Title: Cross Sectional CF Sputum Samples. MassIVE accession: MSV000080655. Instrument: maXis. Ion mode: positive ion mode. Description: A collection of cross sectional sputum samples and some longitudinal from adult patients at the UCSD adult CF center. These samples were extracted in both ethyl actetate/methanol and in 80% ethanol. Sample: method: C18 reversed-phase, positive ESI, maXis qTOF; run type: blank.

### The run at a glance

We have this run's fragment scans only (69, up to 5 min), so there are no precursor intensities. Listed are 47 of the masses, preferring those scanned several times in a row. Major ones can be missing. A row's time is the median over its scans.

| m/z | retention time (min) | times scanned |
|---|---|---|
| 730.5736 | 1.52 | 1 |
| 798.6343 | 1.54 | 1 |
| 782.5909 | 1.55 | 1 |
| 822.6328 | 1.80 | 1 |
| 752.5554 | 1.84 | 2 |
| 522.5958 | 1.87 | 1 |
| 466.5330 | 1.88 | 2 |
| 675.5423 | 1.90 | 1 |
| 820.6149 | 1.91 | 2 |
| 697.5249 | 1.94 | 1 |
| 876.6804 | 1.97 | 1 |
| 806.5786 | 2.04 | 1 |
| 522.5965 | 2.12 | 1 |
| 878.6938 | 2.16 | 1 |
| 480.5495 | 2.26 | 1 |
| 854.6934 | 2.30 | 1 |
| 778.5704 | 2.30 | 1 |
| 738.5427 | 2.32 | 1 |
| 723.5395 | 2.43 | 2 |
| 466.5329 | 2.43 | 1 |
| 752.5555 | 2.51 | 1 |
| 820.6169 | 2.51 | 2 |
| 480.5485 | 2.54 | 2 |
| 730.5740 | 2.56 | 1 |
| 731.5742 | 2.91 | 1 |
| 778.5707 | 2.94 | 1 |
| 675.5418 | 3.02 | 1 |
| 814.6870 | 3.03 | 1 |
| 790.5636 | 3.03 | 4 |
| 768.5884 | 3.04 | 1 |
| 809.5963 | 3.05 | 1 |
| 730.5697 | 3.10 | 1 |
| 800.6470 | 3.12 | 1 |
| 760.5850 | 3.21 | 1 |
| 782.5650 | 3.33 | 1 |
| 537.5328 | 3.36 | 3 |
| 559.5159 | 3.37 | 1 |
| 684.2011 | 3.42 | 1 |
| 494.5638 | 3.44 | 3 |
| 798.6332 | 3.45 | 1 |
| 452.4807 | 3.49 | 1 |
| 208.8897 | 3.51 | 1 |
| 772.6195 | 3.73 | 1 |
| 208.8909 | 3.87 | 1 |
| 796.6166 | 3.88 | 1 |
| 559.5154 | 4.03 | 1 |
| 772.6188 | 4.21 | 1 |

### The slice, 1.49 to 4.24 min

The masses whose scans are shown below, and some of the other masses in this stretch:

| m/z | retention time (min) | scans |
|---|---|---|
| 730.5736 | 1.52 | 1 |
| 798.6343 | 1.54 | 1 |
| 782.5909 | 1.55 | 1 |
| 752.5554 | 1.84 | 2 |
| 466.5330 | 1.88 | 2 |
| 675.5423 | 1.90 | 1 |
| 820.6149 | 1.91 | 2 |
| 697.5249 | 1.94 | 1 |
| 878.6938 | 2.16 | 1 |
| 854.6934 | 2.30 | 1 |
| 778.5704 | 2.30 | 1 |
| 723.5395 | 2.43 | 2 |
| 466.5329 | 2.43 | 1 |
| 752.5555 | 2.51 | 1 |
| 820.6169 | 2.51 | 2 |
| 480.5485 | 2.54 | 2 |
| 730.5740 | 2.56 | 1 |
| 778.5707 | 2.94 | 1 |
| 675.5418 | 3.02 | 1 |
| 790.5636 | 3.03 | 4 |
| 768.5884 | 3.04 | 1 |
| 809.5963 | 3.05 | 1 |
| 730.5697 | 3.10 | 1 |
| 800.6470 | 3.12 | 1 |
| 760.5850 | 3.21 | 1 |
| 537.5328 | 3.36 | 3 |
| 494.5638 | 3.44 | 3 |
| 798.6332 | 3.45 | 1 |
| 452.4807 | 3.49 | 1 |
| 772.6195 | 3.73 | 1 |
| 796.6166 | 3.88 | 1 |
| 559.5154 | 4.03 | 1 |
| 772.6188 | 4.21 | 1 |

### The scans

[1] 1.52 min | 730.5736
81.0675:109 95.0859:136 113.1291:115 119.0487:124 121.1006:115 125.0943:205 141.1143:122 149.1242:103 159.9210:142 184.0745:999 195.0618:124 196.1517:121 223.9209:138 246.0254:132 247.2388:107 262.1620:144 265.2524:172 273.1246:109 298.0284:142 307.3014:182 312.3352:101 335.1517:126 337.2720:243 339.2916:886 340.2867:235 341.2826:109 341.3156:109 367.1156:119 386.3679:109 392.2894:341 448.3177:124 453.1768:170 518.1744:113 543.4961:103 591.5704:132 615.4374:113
Best ion formula, uncertain: C41H81NO7P+. Class: Glycerophospholipids.
Peak assignments:
- 95.0859 C7H11+
- 119.0487 C8H7O+
- 121.1006 C9H13+
- 265.2524 C18H33O+
- 273.1246 C13H22O4P+
- 307.3014 C21H39O+
- 337.2720 C21H37O3+
- 340.2867 C20H38NO3+
- 341.2826 C24H37O+
- 392.2894 C24H40O4+•
- 448.3177 C23H47NO5P+
- 591.5704 C39H75O3+
- 615.4374 C34H64O7P+

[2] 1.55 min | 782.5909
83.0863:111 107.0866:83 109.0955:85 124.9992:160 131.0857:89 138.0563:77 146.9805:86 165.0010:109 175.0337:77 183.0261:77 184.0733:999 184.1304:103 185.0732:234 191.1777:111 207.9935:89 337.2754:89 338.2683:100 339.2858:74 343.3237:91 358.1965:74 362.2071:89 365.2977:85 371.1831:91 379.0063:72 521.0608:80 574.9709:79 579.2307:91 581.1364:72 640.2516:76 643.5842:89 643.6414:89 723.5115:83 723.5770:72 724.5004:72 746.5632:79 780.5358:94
Low-mass fragments fit 131.0857 C10H11+, 107.0866 C8H11+, 83.0863 C6H11+.

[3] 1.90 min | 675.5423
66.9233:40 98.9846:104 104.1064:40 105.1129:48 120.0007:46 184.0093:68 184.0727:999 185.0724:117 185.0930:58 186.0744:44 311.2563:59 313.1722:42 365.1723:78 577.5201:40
Level 3: SM 32:1;O2 | C37H75N2O6P | [M+H]+. Only the total of carbons and double bonds is known.
Peak assignments:
- 98.9846 H4O4P+
- 104.1064 C5H14NO+
- 311.2563 C19H35O3+

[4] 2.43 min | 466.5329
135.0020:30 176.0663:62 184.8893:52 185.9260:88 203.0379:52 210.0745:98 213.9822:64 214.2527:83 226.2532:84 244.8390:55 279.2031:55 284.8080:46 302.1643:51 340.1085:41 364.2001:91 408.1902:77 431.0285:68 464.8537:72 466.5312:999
Best ion formula, uncertain: C32H68N+. This scan alone may not settle the call.

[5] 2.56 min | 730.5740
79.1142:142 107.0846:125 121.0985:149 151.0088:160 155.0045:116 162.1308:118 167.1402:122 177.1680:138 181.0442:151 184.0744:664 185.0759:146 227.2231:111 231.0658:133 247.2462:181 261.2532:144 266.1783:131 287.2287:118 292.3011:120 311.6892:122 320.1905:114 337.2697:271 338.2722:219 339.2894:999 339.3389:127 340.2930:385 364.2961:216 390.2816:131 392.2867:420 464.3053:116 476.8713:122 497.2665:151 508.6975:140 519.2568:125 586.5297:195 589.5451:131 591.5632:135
Formula only (level 4): ion C41H81NO7P+; adduct uncertain.
Peak assignments:
- 107.0846 C8H11+
- 231.0658 C13H11O4+
- 292.3011 C20H38N+
- 339.2894 C21H39O3+
- 364.2961 C19H43NO3P+
- 390.2816 C27H36NO+
- 586.5297 C35H73NO3P+

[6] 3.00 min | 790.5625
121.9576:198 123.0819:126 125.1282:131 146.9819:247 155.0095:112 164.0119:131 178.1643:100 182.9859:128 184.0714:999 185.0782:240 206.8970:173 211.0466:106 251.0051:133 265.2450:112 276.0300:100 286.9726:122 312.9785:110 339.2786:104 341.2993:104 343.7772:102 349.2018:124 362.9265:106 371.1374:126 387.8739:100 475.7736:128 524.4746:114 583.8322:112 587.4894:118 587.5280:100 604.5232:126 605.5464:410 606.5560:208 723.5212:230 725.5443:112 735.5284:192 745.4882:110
Best ion formula, uncertain: C42H81NO10P+. This scan alone may not settle the call.

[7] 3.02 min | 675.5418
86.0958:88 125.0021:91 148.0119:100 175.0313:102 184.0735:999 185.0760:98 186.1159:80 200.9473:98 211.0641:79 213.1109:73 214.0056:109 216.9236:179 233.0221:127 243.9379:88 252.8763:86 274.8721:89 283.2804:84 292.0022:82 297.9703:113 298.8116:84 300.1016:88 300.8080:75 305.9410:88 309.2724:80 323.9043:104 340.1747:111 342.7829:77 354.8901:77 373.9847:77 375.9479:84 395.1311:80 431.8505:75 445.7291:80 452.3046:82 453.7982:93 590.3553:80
Lipid: SM 32:1;O2 (C37H75N2O6P, [M+H]+).
Peak assignments:
- 86.0958 C5H12N+

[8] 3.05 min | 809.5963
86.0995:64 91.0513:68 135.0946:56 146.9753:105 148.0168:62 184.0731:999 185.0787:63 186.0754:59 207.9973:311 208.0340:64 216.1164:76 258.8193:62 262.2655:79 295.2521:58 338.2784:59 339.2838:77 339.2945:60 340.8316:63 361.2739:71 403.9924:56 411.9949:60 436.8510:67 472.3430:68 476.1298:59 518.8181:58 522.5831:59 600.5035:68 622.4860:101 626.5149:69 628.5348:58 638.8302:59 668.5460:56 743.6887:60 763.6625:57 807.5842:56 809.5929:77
Best ion formula, uncertain: C42H86N2O10P+.
Peak assignments:
- 91.0513 C2H7N2O2+
- 148.0168 C4H7NO3P+
- 361.2739 C23H37O3+
- 668.5460 C39H74NO7+
- 809.5929 C42H86N2O10P+ precursor

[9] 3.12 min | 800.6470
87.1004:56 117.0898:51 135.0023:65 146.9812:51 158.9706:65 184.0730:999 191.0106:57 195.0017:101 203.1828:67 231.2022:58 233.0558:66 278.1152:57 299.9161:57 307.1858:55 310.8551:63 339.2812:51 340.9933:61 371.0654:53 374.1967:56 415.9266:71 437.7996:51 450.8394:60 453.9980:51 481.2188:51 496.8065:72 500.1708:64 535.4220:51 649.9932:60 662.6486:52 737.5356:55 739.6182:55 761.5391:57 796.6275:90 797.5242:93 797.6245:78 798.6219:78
Tentatively the lipid PC O-38:2 (C46H90NO7P, [M+H]+). This scan alone may not settle the call.
Peak assignments:
- 117.0898 C6H13O2+
- 191.0106 C6H8O5P+
- 233.0558 C9H14O5P+
- 278.1152 C11H21NO5P+

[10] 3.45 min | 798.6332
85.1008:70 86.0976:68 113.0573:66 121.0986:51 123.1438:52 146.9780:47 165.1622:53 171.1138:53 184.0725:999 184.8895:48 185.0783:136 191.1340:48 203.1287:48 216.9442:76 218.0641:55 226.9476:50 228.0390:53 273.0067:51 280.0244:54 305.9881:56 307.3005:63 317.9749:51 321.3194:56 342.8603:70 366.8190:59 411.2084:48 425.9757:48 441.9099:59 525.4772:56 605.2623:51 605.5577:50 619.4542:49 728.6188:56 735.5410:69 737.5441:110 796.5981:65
Best ion formula, uncertain: C46H89NO7P+.
Peak assignments:
- 85.1008 C6H13+
- 203.1287 C10H19O4+
- 307.3005 C21H39O+

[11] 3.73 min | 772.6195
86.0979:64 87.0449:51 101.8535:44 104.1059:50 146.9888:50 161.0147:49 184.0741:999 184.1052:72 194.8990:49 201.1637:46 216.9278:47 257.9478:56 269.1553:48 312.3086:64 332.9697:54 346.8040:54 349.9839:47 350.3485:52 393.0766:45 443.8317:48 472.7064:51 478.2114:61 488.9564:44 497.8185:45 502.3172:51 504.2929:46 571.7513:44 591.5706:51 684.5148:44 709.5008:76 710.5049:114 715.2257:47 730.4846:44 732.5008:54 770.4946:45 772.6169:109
Lipid: PC O-36:2 (C44H86NO7P, [M+H]+). Only the total of carbons and double bonds is known.
Peak assignments:
- 87.0449 C4H7O2+
- 104.1059 C5H14NO+
- 201.1637 C15H21+
- 269.1553 C18H21O2+
- 591.5706 C39H75O3+
- 772.6169 C44H87NO7P+ precursor

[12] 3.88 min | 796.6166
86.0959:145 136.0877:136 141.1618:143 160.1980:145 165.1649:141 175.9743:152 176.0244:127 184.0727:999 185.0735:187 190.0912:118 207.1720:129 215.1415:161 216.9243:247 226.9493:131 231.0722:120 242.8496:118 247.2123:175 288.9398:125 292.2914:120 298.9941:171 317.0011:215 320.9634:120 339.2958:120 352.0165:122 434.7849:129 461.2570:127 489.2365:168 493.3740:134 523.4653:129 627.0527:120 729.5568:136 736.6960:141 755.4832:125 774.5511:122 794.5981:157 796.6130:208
Low-mass fragments fit 165.1649 C12H21+, 86.0959 C5H12N+.

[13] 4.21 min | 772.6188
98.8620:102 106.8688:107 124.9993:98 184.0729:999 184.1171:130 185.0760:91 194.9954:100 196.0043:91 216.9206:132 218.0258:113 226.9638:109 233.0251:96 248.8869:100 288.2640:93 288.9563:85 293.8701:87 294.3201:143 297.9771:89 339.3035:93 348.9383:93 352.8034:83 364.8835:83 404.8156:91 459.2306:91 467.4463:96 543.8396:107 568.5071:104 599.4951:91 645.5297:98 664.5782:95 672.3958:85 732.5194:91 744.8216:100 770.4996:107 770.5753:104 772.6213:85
Best ion formula, uncertain: C44H87NO7P+.

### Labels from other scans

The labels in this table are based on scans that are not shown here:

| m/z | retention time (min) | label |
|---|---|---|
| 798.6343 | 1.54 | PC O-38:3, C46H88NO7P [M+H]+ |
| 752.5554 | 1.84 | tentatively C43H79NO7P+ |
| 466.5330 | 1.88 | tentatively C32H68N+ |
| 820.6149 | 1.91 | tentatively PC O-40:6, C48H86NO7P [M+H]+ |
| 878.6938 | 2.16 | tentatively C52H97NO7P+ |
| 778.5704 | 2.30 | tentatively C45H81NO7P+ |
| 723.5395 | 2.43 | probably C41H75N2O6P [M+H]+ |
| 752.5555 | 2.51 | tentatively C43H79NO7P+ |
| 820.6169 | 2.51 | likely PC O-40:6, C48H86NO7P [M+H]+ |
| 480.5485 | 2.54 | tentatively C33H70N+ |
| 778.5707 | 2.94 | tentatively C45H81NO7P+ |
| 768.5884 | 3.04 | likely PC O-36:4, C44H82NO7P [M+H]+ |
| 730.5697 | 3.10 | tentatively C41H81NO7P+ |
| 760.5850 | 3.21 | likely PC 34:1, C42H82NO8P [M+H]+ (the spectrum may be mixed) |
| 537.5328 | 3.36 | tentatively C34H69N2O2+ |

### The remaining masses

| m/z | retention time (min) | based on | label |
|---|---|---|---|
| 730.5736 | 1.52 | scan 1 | tentatively C41H81NO7P+ |
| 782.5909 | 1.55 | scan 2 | unassigned |
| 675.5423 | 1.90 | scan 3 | SM 32:1;O2, C37H75N2O6P [M+H]+ |
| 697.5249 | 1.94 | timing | probably [M+Na]+ of the molecule that gives 675.5423 (SM 32:1;O2) |
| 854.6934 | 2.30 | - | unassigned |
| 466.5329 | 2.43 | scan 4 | tentatively C32H68N+ |
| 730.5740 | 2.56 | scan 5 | C41H81NO7P+ |
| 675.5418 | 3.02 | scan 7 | SM 32:1;O2, C37H75N2O6P [M+H]+ |
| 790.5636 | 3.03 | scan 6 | tentatively C42H81NO10P+ |
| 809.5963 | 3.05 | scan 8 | tentatively C42H86N2O10P+ |
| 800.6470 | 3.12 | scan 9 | tentatively PC O-38:2, C46H90NO7P [M+H]+ |
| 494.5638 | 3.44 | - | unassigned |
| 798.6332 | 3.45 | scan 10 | tentatively C46H89NO7P+ |
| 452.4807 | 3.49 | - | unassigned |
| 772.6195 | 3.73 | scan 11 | PC O-36:2, C44H86NO7P [M+H]+ |
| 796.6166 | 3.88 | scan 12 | unassigned |
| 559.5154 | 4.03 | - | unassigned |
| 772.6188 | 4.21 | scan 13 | tentatively C44H87NO7P+ |

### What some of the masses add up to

- At 1.90 min, 2 masses probably come from one molecule, SM 32:1;O2 (C37H75N2O6P): 675.5423 [M+H]+ and 697.5249 [M+Na]+.